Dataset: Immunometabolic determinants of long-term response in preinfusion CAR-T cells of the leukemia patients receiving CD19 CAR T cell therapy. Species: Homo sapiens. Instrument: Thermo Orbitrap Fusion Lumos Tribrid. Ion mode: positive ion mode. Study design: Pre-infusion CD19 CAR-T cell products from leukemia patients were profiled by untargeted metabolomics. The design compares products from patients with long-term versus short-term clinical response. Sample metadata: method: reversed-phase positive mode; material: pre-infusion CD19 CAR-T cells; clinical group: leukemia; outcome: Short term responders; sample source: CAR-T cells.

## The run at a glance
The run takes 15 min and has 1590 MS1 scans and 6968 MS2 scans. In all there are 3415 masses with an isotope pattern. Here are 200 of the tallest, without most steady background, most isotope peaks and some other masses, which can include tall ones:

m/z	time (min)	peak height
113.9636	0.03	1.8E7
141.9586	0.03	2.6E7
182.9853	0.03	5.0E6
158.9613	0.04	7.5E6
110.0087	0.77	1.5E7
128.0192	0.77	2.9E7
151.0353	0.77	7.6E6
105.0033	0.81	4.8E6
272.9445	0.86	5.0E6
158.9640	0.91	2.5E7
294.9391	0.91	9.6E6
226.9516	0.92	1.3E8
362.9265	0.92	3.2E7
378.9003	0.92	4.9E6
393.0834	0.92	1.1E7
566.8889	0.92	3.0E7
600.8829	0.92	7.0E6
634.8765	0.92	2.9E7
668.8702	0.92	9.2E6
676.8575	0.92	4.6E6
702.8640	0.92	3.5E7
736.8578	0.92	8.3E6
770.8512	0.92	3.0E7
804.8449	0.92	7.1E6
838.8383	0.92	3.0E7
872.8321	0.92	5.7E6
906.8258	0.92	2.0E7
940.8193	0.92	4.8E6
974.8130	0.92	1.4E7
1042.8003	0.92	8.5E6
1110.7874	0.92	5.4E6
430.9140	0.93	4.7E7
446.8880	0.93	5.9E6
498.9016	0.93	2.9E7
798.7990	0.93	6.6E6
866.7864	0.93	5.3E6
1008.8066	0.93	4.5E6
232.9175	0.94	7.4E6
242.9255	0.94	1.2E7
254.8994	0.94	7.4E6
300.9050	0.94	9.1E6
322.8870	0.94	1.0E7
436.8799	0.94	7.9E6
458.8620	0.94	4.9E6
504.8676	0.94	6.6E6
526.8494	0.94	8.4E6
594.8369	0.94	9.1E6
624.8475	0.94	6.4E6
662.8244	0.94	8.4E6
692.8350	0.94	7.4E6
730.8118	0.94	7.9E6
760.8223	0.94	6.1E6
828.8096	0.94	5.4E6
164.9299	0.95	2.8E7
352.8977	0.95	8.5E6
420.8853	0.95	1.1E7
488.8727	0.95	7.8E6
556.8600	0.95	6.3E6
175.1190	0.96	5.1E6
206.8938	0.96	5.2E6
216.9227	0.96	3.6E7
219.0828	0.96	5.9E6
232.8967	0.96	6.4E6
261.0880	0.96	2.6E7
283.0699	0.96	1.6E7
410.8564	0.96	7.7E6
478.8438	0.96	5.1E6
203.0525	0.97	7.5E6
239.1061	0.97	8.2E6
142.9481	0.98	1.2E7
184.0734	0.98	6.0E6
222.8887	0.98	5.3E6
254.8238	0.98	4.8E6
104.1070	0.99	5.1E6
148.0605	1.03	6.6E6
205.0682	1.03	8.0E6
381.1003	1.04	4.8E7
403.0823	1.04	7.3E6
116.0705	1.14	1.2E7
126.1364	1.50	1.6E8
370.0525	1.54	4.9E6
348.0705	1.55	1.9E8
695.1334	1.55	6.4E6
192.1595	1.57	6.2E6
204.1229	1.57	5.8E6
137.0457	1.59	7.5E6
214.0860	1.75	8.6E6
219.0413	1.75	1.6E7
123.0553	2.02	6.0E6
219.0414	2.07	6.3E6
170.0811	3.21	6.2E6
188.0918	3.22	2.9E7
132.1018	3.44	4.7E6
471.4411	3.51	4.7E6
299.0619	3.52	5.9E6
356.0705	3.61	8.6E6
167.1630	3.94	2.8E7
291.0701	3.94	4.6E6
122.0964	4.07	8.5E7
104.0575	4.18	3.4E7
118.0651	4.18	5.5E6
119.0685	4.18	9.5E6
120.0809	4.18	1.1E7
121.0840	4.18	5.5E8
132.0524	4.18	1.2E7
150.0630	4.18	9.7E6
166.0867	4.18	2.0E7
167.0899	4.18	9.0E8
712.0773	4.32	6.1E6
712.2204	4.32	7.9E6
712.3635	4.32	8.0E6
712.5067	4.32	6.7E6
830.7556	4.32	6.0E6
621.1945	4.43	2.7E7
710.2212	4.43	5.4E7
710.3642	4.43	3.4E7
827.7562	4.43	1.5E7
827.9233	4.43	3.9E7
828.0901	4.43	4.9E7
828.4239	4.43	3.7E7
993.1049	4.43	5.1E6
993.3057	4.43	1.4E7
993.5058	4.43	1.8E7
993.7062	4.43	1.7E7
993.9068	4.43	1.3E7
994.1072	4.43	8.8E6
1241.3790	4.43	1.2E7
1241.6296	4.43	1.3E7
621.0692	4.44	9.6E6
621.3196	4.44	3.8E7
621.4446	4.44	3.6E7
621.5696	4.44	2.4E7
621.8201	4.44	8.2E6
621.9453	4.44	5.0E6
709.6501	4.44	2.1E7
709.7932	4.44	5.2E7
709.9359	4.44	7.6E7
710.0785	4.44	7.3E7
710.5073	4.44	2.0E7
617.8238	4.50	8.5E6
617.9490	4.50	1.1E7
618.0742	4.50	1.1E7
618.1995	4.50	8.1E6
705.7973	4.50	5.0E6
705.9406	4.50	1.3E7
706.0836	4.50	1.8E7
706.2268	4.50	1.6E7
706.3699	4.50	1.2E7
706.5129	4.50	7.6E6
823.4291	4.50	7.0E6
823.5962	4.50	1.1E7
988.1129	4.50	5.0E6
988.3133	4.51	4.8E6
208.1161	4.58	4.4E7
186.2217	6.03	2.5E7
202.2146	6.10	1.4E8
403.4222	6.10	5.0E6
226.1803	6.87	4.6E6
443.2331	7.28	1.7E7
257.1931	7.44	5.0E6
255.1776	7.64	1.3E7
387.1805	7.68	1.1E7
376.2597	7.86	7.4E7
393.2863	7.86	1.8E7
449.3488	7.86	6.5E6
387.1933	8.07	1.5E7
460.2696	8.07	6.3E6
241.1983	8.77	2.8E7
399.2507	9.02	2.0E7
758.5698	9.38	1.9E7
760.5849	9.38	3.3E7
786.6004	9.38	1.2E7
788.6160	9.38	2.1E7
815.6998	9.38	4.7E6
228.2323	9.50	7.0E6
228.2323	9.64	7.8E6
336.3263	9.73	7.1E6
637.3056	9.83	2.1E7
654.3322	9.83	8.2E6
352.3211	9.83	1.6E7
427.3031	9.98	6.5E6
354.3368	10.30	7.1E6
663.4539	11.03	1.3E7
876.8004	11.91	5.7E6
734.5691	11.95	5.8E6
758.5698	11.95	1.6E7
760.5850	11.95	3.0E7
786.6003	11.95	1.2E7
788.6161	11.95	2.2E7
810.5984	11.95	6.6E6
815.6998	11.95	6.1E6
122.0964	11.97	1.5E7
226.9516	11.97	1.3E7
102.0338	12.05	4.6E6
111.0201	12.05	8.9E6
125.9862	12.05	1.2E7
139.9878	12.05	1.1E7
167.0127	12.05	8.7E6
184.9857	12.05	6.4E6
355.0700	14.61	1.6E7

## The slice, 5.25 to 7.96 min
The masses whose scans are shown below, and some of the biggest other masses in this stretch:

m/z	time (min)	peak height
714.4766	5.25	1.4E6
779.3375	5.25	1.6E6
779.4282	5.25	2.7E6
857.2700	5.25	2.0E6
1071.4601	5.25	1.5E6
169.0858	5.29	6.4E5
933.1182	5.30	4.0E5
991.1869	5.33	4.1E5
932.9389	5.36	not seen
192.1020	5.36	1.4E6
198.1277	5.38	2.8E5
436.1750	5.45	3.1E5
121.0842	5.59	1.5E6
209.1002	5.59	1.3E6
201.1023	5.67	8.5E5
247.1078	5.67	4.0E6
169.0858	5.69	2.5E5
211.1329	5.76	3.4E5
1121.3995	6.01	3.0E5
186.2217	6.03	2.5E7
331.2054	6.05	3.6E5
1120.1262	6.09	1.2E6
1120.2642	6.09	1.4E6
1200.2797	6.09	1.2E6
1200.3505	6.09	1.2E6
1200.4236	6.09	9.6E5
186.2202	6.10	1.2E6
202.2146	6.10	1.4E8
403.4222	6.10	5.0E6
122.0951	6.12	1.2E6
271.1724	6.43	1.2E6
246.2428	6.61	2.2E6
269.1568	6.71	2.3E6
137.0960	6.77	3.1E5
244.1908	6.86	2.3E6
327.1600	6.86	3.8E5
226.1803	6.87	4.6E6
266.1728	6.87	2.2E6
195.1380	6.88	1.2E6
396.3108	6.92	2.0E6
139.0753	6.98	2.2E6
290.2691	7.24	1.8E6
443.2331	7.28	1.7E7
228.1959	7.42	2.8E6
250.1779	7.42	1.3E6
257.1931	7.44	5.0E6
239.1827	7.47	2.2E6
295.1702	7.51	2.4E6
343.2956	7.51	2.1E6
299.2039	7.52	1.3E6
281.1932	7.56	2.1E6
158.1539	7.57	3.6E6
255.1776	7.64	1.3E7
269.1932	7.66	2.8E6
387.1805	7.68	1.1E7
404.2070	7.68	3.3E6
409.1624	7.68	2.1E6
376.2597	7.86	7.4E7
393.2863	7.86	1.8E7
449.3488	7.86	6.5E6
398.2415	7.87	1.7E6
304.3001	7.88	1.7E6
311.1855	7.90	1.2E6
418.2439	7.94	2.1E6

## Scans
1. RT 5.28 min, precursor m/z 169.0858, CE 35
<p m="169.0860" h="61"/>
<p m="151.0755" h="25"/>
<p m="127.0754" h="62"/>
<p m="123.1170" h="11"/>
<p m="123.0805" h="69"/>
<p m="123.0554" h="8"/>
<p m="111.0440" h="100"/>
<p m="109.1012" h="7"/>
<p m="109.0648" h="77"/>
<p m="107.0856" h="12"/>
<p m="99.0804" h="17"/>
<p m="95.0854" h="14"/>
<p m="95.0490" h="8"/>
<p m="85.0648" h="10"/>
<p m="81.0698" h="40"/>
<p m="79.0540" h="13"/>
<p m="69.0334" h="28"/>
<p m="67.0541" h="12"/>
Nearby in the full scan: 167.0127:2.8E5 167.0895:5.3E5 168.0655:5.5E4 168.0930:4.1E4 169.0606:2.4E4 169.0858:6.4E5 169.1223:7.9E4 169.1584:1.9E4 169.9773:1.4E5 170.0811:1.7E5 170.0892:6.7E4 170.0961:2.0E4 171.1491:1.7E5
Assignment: The ion is C9H13O3+.
Peak formulas, by exact mass:
67.0541 C5H7+
69.0334 C4H5O+
79.0540 C6H7+ loss of C3H6O3
81.0698 C6H9+ loss of C3H4O3
85.0648 C5H9O+ loss of C4H4O2
95.0490 C6H7O+ loss of C3H6O2
95.0854 C7H11+ loss of C2H2O3
99.0804 C6H11O+ loss of C3H2O2
107.0856 C8H11+ loss of CH2O3
109.0648 C7H9O+ loss of C2H4O2
111.0440 C6H7O2+ loss of C3H6O
123.0805 C8H11O+ loss of CH2O2
127.0754 C7H11O2+ loss of C2H2O
151.0755 C9H11O2+ loss of H2O
169.0860 C9H13O3+ (precursor)
Ranked candidates for C9H12O3 [M+H]+:
3-methyl-2-(3-oxobutyl)-2H-furan-5-one, CC(=O)CCC1OC(=O)C=C1C, p=0.18
Epoxyoxophorone, CC1(C)CC(=O)C2OC2(C)C1=O, p=0.04
2-(3-oxobutyl)cyclopentane-1,3-dione, CC(=O)CCC1C(=O)CCC1=O, p=0.03
CC(=O)CCC1=C(C)COC1=O (in silico), p=0.03
not listed, p=0.72

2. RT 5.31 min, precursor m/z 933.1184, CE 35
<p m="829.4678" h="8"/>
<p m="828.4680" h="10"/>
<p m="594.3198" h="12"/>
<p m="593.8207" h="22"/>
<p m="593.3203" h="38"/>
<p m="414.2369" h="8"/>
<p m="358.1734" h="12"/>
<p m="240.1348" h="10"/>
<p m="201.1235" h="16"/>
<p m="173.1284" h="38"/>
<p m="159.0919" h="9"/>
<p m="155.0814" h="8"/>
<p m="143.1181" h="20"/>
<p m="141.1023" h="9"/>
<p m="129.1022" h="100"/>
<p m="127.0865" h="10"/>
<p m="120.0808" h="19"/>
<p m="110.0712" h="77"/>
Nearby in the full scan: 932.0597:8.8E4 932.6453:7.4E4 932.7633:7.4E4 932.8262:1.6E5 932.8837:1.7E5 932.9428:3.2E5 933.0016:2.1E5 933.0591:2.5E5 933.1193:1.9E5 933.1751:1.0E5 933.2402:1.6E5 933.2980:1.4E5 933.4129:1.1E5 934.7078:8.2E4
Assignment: Fragments with one fitting formula: 173.1284 C8H17N2O2+, 159.0919 C10H11N2+, 155.0814 C7H11N2O2+, 143.1181 C7H15N2O+, 141.1023 C7H13N2O+, 129.1022 C6H13N2O+, 127.0865 C6H11N2O+, 120.0808 C8H10N+, 110.0712 C5H8N3+. Commonly read as 120.0808 (phenylalanine immonium), 110.0712 (histidine immonium), though other structures fit. The spectrum may be mixed.

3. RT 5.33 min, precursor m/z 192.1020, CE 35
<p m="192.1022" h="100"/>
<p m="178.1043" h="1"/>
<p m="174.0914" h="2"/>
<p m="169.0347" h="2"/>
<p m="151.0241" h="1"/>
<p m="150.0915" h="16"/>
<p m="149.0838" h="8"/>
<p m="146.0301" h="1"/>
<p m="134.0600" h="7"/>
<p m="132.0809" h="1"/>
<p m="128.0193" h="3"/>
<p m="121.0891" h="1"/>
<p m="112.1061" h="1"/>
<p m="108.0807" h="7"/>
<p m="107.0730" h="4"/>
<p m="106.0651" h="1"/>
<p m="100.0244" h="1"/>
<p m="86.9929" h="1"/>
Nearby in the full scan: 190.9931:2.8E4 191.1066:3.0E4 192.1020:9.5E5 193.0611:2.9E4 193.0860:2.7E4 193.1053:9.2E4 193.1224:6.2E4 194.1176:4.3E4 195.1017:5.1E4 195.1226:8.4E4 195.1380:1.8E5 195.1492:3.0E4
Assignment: The ion is C11H14NO2+. Likely class: Pyridines and derivatives.
Peak formulas, by exact mass:
106.0651 C7H8N+ loss of C4H6O2
107.0730 C7H9N+•
108.0807 C7H10N+ loss of C4H4O2
132.0809 C9H10N+ loss of C2H4O2
134.0600 C8H8NO+ loss of C3H6O
149.0838 C9H11NO+•
150.0915 C9H12NO+ loss of C2H2O
174.0914 C11H12NO+ loss of H2O
192.1022 C11H14NO2+ (precursor)

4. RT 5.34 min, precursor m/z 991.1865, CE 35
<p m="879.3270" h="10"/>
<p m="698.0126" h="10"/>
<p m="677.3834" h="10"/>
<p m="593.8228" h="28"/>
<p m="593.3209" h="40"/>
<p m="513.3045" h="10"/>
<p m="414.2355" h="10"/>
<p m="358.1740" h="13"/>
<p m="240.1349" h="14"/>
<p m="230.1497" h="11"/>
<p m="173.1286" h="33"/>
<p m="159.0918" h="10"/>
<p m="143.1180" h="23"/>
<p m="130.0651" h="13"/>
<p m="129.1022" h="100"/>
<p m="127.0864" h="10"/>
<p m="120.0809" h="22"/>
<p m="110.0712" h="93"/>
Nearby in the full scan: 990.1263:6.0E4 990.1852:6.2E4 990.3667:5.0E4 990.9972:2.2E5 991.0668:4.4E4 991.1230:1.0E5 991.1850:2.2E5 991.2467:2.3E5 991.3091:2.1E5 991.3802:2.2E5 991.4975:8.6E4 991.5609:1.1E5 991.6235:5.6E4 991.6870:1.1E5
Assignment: Fragments with one fitting formula: 173.1286 C8H17N2O2+, 159.0918 C10H11N2+, 143.1180 C7H15N2O+, 130.0651 C9H8N+, 129.1022 C6H13N2O+, 127.0864 C6H11N2O+, 120.0809 C8H10N+, 110.0712 C5H8N3+. Commonly read as 120.0809 (phenylalanine immonium), 110.0712 (histidine immonium), though other structures fit. The spectrum may be mixed.

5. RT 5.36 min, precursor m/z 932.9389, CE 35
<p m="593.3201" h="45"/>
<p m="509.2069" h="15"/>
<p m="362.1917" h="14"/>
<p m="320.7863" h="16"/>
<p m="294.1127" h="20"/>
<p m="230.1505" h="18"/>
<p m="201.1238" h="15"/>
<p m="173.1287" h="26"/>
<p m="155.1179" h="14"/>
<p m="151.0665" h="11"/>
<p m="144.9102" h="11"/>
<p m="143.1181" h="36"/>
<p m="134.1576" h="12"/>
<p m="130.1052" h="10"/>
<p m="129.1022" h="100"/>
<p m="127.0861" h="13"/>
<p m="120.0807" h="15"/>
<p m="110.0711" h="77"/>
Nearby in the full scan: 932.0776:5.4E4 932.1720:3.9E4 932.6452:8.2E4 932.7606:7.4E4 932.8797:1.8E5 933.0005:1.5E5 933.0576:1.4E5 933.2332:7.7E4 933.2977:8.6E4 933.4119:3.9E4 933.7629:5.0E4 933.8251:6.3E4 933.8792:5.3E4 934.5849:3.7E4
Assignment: Fragments with one fitting formula: 173.1287 C8H17N2O2+, 155.1179 C8H15N2O+, 143.1181 C7H15N2O+, 129.1022 C6H13N2O+, 120.0807 C8H10N+, 110.0711 C5H8N3+. Commonly read as 110.0711 (histidine immonium), though other structures fit.

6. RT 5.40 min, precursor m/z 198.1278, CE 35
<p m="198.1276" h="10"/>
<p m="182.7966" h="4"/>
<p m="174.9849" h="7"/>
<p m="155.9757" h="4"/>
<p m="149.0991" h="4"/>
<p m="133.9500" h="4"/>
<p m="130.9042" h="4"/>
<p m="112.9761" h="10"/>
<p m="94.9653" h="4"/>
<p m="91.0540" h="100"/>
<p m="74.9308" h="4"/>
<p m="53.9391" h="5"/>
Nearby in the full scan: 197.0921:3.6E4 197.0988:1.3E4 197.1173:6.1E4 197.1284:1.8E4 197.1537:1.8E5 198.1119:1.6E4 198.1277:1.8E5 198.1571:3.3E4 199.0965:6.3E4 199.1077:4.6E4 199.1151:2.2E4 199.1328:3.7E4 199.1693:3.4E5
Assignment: The ion is C14H16N+.
Peak formulas, by exact mass:
91.0540 C7H7+
198.1276 C14H16N+ (precursor)

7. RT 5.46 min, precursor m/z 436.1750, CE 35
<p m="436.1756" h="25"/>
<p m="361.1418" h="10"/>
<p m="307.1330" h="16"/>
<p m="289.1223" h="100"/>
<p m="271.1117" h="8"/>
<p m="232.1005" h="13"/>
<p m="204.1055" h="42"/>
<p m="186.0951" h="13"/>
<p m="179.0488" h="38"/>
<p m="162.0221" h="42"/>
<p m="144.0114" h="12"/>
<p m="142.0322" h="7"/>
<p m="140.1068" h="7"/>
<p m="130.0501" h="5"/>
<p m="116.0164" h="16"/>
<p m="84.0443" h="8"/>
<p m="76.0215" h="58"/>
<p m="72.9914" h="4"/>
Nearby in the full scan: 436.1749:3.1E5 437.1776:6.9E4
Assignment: Ion C17H30N3O8S+, likely [M+H]+ of C17H29N3O8S; structure open. Likely class: Carboxylic acids and derivatives.
Peak formulas, by exact mass:
72.9914 C2HO3+
76.0215 C2H6NS+
84.0443 C4H6NO+
116.0164 C4H6NOS+
130.0501 C5H8NO3+
140.1068 C8H14NO+
142.0322 C6H8NOS+
144.0114 C5H6NO2S+
162.0221 C5H8NO3S+
186.0951 C9H16NOS+
204.1055 C9H18NO2S+
232.1005 C10H18NO3S+
271.1117 C12H19N2O3S+
289.1223 C12H21N2O4S+
307.1330 C12H23N2O5S+
361.1418 C15H25N2O6S+ loss of C2H5NO2
436.1756 C17H30N3O8S+ (precursor)

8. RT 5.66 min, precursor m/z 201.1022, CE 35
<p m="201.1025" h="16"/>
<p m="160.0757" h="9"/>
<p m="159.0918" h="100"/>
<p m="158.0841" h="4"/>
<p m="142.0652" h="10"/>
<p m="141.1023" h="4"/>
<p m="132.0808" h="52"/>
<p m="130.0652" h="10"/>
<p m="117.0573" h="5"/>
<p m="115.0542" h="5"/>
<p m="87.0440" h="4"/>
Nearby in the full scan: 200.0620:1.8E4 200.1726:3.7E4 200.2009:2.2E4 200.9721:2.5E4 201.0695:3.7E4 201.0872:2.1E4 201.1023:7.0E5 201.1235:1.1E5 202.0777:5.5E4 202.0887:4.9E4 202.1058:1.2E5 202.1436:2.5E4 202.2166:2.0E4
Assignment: The ion is C12H13N2O+.
Peak formulas, by exact mass:
115.0542 C9H7+ loss of C3H6N2O
130.0652 C9H8N+ loss of C3H5NO
132.0808 C9H10N+ loss of C3H3NO
142.0652 C10H8N+ loss of C2H5NO
159.0918 C10H11N2+ loss of C2H2O
160.0757 C10H10NO+ loss of C2H3N
201.1025 C12H13N2O+ (precursor)

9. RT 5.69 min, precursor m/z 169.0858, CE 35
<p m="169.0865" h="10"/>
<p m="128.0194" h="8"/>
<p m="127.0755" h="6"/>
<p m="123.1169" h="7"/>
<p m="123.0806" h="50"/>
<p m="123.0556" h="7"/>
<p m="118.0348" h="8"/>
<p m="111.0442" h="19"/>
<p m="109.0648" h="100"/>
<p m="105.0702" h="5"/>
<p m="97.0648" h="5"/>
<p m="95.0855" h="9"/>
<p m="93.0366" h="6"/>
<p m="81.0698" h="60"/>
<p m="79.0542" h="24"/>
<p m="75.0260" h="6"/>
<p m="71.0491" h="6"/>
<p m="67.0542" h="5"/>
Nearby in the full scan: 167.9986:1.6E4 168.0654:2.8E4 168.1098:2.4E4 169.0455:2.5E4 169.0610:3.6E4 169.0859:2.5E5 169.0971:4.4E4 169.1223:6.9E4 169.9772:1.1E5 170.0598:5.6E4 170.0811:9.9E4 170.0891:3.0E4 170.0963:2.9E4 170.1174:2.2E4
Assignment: Ion C9H13O3+, likely [M+H]+ of C9H12O3; structure open.
Peak formulas, by exact mass:
67.0542 C5H7+
71.0491 C4H7O+ loss of C5H6O2
79.0542 C6H7+ loss of C3H6O3
81.0698 C6H9+ loss of C3H4O3
95.0855 C7H11+ loss of C2H2O3
97.0648 C6H9O+ loss of C3H4O2
105.0702 C8H9+ loss of CH2O2 + H2O
109.0648 C7H9O+ loss of C2H4O2
111.0442 C6H7O2+ loss of C3H6O
123.0806 C8H11O+ loss of CH2O2
127.0755 C7H11O2+ loss of C2H2O
169.0865 C9H13O3+ (precursor)
Ranked candidates for C9H12O3 [M+H]+:
3-methyl-2-(3-oxobutyl)-2H-furan-5-one, CC(=O)CCC1OC(=O)C=C1C, p=0.13
3,5-dimethyl-5-(2-oxopropyl)furan-2-one, CC(=O)CC1(C)C=C(C)C(=O)O1, p=0.13
CC(=O)CCC1=C(C)COC1=O (in silico), p=0.05
not listed, p=0.69

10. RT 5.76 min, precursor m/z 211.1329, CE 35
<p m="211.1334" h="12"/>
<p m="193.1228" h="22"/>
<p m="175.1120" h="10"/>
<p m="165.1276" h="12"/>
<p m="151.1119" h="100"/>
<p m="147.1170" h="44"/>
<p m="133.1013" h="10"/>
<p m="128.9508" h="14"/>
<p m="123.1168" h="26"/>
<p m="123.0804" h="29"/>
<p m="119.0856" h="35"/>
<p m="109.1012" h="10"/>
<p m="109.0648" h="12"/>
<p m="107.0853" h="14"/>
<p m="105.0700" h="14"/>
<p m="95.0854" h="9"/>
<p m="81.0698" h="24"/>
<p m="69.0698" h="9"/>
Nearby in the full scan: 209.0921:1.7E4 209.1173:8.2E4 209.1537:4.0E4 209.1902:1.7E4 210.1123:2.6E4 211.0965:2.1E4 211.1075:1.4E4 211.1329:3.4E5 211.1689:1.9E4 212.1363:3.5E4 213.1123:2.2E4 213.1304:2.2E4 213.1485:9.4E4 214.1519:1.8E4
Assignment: Ion C12H19O3+, likely [M+H]+ of C12H18O3; structure open.
Peak formulas, by exact mass:
69.0698 C5H9+
81.0698 C6H9+
95.0854 C7H11+
105.0700 C8H9+
107.0853 C8H11+
109.0648 C7H9O+
109.1012 C8H13+
119.0856 C9H11+ loss of C3H8O3
123.0804 C8H11O+ loss of C4H8O2
123.1168 C9H15+ loss of C3H4O3
133.1013 C10H13+ loss of C2H6O3
147.1170 C11H15+ loss of CH2O2 + H2O
151.1119 C10H15O+ loss of C2H4O2
165.1276 C11H17O+ loss of CH2O2
175.1120 C12H15O+ loss of 2 H2O
193.1228 C12H17O2+ loss of H2O
211.1334 C12H19O3+ (precursor)
Ranked candidates for C12H18O3 [M+H]+:
Jasmonic acid, CCC=CCC1C(=O)CCC1CC(=O)O, p=0.21
CCCc1oc(CCC(=O)O)c(C)c1C (in silico), p=0.09
not listed, p=0.70

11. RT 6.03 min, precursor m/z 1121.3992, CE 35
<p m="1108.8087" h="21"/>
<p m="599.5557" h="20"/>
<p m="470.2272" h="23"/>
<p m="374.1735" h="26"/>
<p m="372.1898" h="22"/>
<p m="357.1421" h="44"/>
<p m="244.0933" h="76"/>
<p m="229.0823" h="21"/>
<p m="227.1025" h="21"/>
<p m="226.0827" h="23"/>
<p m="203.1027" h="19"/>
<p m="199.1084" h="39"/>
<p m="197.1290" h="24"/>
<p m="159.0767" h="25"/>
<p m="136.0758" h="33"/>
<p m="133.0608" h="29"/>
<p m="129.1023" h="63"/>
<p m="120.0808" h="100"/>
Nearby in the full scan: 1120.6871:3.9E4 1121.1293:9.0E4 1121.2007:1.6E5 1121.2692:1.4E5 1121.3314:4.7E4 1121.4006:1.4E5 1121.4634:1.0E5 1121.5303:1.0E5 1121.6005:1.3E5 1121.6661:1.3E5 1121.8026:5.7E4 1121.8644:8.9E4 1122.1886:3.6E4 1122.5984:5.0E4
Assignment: Fragments with one fitting formula: 159.0767 C6H11N2O3+, 136.0758 C8H10NO+, 129.1023 C6H13N2O+, 120.0808 C8H10N+. Commonly read as 136.0758 (tyrosine immonium), 120.0808 (phenylalanine immonium), though other structures fit. The spectrum may be mixed.

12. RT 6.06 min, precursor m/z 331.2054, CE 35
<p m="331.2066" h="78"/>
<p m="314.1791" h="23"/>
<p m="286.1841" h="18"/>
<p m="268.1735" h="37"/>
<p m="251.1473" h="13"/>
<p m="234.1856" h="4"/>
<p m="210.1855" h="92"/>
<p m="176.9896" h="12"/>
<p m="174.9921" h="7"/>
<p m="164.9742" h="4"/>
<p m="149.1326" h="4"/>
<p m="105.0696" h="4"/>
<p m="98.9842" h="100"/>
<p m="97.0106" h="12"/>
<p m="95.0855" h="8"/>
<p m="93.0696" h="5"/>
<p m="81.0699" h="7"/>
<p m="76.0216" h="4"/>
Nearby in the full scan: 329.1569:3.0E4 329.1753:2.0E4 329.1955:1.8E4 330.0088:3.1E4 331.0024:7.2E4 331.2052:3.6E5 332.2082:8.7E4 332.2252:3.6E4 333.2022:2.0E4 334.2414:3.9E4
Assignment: Neutral losses: NH3 to 314.1791, CH3NO to 286.1841. Fragments with one fitting formula: 95.0855 C7H11+, 81.0699 C6H9+.

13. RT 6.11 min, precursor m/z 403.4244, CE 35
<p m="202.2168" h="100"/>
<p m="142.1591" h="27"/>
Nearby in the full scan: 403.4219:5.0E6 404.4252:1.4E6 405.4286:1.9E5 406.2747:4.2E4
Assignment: Ion C24H55N2O2+, likely [2M+H]+ of C12H27NO; structure open. Another ion of the same compound would help confirm this.
Peak formulas, by exact mass:
142.1591 C9H20N+
202.2168 C12H28NO+

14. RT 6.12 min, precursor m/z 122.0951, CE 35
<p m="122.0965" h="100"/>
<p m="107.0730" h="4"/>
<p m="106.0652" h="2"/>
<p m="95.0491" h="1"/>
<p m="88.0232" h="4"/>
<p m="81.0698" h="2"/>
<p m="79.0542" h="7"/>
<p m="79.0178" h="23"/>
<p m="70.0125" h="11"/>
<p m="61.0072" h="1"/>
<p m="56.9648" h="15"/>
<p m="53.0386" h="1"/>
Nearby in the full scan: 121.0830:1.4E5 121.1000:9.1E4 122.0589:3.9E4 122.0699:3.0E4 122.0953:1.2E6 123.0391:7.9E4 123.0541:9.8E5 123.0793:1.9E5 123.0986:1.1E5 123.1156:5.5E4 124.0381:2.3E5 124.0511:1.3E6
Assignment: Fragments with one fitting formula: 106.0652 C7H8N+, 81.0698 C6H9+, 79.0542 C6H7+, 53.0386 C4H5+.

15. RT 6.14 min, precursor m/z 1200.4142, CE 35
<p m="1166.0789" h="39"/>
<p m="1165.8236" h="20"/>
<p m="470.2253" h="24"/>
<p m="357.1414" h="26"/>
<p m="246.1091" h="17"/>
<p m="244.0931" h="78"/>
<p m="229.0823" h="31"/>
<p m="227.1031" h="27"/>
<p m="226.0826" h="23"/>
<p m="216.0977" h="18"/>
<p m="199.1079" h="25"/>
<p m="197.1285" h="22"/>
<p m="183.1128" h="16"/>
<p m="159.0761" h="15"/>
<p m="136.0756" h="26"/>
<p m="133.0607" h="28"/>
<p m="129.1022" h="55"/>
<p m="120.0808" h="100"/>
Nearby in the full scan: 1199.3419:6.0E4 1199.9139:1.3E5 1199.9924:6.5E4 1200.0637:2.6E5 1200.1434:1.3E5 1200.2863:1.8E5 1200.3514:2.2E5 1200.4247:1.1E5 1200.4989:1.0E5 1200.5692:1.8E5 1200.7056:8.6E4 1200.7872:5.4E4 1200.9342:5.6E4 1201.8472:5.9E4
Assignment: Fragments with one fitting formula: 159.0761 C6H11N2O3+, 136.0756 C8H10NO+, 129.1022 C6H13N2O+, 120.0808 C8H10N+. Commonly read as 136.0756 (tyrosine immonium), 120.0808 (phenylalanine immonium), though other structures fit. The spectrum may be mixed.

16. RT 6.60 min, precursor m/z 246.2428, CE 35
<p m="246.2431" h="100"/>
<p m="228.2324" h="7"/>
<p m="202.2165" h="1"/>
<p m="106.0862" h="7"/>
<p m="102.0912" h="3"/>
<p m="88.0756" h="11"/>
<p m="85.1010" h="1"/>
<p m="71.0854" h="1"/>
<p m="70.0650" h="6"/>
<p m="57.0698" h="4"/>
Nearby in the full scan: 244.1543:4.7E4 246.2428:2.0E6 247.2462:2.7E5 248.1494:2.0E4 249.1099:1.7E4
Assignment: The ion is C14H32NO2+.
Peak formulas, by exact mass:
57.0698 C4H9+
71.0854 C5H11+
85.1010 C6H13+
202.2165 C12H28NO+ loss of C2H4O
228.2324 C14H30NO+ loss of H2O
246.2431 C14H32NO2+ (precursor)

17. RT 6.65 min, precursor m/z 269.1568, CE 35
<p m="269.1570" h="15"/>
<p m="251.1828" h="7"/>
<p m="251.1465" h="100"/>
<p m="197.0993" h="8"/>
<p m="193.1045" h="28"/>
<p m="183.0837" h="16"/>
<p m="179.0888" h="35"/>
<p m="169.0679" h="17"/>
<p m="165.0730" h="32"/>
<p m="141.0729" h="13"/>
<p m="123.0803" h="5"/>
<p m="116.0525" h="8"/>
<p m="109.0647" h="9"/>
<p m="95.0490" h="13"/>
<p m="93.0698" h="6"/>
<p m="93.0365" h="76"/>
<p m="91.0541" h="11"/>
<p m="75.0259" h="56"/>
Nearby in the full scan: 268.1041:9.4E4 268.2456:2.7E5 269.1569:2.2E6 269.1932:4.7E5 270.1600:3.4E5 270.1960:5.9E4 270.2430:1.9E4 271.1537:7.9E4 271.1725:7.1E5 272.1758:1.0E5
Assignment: The ion is best explained as C15H25O2S+.
Peak formulas, by exact mass:
75.0259 C3H7S+
91.0541 C7H7+
93.0365 C3H9OS+
93.0698 C7H9+
95.0490 C6H7O+
109.0647 C7H9O+
123.0803 C8H11O+
141.0729 C8H13S+
165.0730 C10H13S+
169.0679 C9H13OS+
179.0888 C11H15S+ loss of C4H10O2
183.0837 C10H15OS+ loss of C5H10O
193.1045 C12H17S+ loss of C3H8O2
197.0993 C11H17OS+ loss of C4H8O
251.1465 C15H23OS+ loss of H2O
269.1570 C15H25O2S+ (precursor)

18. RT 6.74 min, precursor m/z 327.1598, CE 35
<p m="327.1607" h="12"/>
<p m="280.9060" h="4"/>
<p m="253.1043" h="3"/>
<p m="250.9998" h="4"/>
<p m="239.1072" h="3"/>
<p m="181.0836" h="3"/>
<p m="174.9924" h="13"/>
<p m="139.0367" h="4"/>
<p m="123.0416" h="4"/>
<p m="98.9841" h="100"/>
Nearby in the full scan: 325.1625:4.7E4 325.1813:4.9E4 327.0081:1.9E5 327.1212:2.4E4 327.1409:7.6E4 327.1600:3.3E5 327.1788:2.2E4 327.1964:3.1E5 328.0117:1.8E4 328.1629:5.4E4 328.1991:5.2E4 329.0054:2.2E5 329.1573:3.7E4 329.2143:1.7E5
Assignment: Tentative composition C20H23O4+. The call may need more than this one scan. Much of the strong signal is not assigned to this ion. The spectrum may be mixed.

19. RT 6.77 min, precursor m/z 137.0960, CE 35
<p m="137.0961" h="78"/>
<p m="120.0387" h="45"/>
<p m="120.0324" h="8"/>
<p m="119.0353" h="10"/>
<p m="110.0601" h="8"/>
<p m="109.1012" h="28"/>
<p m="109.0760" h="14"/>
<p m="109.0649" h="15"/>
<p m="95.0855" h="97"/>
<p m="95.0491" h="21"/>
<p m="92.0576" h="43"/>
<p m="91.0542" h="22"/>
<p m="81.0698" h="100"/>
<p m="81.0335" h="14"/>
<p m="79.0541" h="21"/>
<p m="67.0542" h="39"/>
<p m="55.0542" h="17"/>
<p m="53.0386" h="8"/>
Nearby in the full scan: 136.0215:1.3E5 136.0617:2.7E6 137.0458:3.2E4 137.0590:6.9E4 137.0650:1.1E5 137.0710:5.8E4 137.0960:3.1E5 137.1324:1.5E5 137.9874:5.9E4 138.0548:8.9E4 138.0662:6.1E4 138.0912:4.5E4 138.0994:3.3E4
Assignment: Ion C9H13O+, likely [M+H]+ of C9H12O; structure open. The spectrum may be mixed.
Peak formulas, by exact mass:
53.0386 C4H5+ loss of C5H8O
55.0542 C4H7+ loss of C5H6O
67.0542 C5H7+ loss of C4H6O
79.0541 C6H7+ loss of C3H6O
81.0335 C5H5O+ loss of C4H8
81.0698 C6H9+ loss of C3H4O
91.0542 C7H7+ loss of C2H6O
95.0491 C6H7O+ loss of C3H6
95.0855 C7H11+ loss of C2H2O
109.0649 C7H9O+ loss of C2H4
109.1012 C8H13+ loss of CO
137.0961 C9H13O+ (precursor)
Ranked candidates for C9H12O [M+H]+:
1-Phenyl-1-propanol, CCC(O)c1ccccc1, p=0.06
4-ethylbenzyl alcohol, CCc1ccc(CO)cc1, p=0.04
Cc1ccc(C(C)O)cc1, p=0.03
not listed, p=0.87

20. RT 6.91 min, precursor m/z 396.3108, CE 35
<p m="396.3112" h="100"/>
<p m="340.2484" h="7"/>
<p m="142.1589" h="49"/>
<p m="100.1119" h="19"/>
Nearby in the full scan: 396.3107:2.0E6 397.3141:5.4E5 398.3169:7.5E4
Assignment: Tentative composition C23H42NO4+.
Peak formulas, by exact mass:
100.1119 C6H14N+
142.1589 C9H20N+
340.2484 C19H34NO4+ loss of C4H8
396.3112 C23H42NO4+ (precursor)

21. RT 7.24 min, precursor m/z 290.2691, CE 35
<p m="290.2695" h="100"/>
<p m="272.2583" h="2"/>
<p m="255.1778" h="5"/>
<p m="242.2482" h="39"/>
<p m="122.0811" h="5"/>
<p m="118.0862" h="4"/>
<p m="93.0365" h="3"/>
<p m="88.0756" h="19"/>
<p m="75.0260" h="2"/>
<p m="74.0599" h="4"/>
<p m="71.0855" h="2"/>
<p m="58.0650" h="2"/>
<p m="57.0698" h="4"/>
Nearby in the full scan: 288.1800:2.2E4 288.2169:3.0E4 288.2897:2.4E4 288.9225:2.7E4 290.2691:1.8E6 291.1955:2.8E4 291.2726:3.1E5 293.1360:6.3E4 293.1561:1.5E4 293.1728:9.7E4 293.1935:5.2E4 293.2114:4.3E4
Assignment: The ion is C16H36NO3+. Likely class: Organonitrogen compounds.
Peak formulas, by exact mass:
57.0698 C4H9+
58.0650 C3H8N+
71.0855 C5H11+
74.0599 C3H8NO+
88.0756 C4H10NO+
118.0862 C5H12NO2+
122.0811 C4H12NO3+
242.2482 C15H32NO+ loss of CH4O2
272.2583 C16H34NO2+ loss of H2O
290.2695 C16H36NO3+ (precursor)

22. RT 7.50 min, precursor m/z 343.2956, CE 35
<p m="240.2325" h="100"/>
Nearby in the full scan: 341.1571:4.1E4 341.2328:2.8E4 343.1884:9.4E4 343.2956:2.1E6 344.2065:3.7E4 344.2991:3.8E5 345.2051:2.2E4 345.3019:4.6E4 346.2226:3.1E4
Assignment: Level 2: Lauramidopropyl betaine | C19H39N2O3 | [M]+ | [N+](C)(C)(CCCNC(=O)CCCCCCCCCCC)CC(=O)O The spectrum does not place double bonds or branches. (Organic acids and derivatives / Carboxylic acids and derivatives).
Peak formulas, by exact mass:
240.2325 C15H30NO+

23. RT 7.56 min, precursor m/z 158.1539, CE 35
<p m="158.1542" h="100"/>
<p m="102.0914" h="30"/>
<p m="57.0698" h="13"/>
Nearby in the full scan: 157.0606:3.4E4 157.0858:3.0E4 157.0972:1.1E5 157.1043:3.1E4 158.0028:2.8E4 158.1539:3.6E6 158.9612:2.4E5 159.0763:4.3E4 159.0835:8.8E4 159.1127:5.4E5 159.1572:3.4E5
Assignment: Ion C9H20NO+, likely [M+H]+ of C9H19NO; structure open.
Peak formulas, by exact mass:
57.0698 C4H9+
102.0914 C5H12NO+ loss of C4H8
158.1542 C9H20NO+ (precursor)

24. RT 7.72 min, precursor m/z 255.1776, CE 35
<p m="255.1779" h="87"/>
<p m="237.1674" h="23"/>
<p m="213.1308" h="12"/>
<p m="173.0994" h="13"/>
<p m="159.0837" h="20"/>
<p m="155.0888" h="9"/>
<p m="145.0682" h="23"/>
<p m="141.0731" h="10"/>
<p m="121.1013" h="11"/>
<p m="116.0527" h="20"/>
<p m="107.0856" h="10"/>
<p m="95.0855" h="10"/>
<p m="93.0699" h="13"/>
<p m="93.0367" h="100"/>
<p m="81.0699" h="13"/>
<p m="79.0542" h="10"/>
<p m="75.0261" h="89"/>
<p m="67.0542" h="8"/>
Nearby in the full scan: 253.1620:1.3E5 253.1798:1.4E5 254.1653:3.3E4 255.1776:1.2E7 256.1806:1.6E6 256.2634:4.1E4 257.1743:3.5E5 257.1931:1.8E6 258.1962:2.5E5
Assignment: Level 4: C15H27OS+.
Peak formulas, by exact mass:
67.0542 C5H7+
75.0261 C3H7S+
79.0542 C6H7+
81.0699 C6H9+
93.0367 C3H9OS+
93.0699 C7H9+
95.0855 C7H11+
107.0856 C8H11+
121.1013 C9H13+
141.0731 C8H13S+
145.0682 C7H13OS+
155.0888 C9H15S+
159.0837 C8H15OS+ loss of C7H12
173.0994 C9H17OS+ loss of C6H10
213.1308 C12H21OS+ loss of C3H6
237.1674 C15H25S+ loss of H2O
255.1779 C15H27OS+ (precursor)

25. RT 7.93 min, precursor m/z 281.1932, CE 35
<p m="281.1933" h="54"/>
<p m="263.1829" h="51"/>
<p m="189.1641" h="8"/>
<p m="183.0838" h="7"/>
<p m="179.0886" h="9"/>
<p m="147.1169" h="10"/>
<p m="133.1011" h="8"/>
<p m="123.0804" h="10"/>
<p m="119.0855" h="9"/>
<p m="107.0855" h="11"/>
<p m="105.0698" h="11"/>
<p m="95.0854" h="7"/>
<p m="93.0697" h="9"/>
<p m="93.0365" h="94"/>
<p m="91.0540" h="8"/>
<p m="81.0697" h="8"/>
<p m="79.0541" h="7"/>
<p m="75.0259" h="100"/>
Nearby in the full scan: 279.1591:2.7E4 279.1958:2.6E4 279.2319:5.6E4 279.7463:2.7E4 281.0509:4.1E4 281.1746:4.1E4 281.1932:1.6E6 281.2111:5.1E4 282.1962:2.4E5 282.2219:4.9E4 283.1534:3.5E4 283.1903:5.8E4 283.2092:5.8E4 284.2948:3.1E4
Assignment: Precursor ion composition C17H29OS+; no structure assigned.
Peak formulas, by exact mass:
75.0259 C3H7S+
79.0541 C6H7+
81.0697 C6H9+
91.0540 C7H7+
93.0365 C3H9OS+
93.0697 C7H9+
95.0854 C7H11+
105.0698 C8H9+
107.0855 C8H11+
119.0855 C9H11+
123.0804 C8H11O+
133.1011 C10H13+
147.1169 C11H15+
179.0886 C11H15S+
183.0838 C10H15OS+ loss of C7H14
189.1641 C14H21+ loss of C3H8OS
263.1829 C17H27S+ loss of H2O
281.1933 C17H29OS+ (precursor)

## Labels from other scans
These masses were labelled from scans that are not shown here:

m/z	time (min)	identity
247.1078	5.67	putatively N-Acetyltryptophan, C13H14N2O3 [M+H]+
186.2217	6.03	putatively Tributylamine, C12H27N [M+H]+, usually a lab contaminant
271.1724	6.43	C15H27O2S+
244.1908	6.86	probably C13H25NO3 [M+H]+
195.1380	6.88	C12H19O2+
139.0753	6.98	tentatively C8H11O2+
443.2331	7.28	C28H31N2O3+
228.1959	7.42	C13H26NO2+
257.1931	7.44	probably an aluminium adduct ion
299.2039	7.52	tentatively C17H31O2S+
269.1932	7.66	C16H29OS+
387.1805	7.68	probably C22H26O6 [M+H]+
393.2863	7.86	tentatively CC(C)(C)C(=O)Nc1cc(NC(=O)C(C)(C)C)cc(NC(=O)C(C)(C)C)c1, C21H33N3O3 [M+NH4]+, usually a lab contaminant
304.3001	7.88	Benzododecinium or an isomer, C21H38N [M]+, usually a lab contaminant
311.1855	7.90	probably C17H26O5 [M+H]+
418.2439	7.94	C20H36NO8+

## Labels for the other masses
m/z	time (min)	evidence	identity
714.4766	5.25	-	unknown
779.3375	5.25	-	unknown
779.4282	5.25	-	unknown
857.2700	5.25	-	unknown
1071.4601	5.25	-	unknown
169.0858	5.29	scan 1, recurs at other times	C9H13O3+ (perhaps background, or a peak's tail)
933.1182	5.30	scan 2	unknown
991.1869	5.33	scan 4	unknown
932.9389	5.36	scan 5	unknown
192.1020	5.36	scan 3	C11H14NO2+
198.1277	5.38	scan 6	C14H16N+
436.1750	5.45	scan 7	probably C17H29N3O8S [M+H]+
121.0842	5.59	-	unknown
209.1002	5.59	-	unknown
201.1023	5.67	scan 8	C12H13N2O+
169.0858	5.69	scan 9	probably C9H12O3 [M+H]+
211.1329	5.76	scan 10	probably C12H18O3 [M+H]+
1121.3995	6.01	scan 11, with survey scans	probably an isotope peak of 1121.0663
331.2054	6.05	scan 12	unknown
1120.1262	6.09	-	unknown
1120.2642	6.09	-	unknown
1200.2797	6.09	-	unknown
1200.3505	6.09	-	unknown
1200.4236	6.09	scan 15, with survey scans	probably an isotope peak of 1199.9226
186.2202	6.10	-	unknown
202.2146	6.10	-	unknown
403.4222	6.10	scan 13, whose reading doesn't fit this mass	unknown
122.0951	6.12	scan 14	unknown
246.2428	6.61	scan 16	C14H32NO2+
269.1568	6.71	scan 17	C15H25O2S+
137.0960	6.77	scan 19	probably C9H12O [M+H]+ (the spectrum may be mixed)
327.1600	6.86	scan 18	tentatively C20H23O4+ (the spectrum may be mixed)
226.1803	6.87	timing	probably [M+H-H2O]+ of the molecule that gives 244.1908 (C13H25NO3)
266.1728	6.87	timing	probably [M+Na]+ of the molecule that gives 244.1908 (C13H25NO3)
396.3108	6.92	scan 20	tentatively C23H42NO4+
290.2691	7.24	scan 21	C16H36NO3+
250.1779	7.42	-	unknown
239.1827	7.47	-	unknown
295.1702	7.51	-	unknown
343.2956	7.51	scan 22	putatively Lauramidopropyl betaine or an isomer, C19H39N2O3 [M]+, usually a lab contaminant
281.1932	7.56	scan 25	C17H29OS+
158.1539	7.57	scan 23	probably C9H19NO [M+H]+
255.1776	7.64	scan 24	C15H27OS+
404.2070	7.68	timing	probably [M+NH4]+ of the molecule that gives 387.1805 (C22H26O6)
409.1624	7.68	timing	probably [M+Na]+ of the molecule that gives 387.1805 (C22H26O6)
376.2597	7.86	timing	probably [M+H]+ of the molecule that gives 393.2863 (C21H33N3O3), usually a lab contaminant
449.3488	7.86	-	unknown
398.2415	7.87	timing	probably [M+Na]+ of the molecule that gives 393.2863 (C21H33N3O3), usually a lab contaminant

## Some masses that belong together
- At 6.86 min, 3 masses probably come from one molecule, C13H25NO3: 244.1908 [M+H]+, 266.1728 [M+Na]+ and 226.1803 [M+H-H2O]+.
- At 7.68 min, 3 masses probably come from one molecule, C22H26O6: 387.1805 [M+H]+, 409.1624 [M+Na]+ and 404.2070 [M+NH4]+.
- At 7.86 min, 3 masses probably come from one molecule, tentatively CC(C)(C)C(=O)Nc1cc(NC(=O)C(C)(C)C)cc(NC(=O)C(C)(C)C)c1 (C21H33N3O3), usually a lab contaminant: 393.2863 [M+NH4]+, 376.2597 [M+H]+ and 398.2415 [M+Na]+.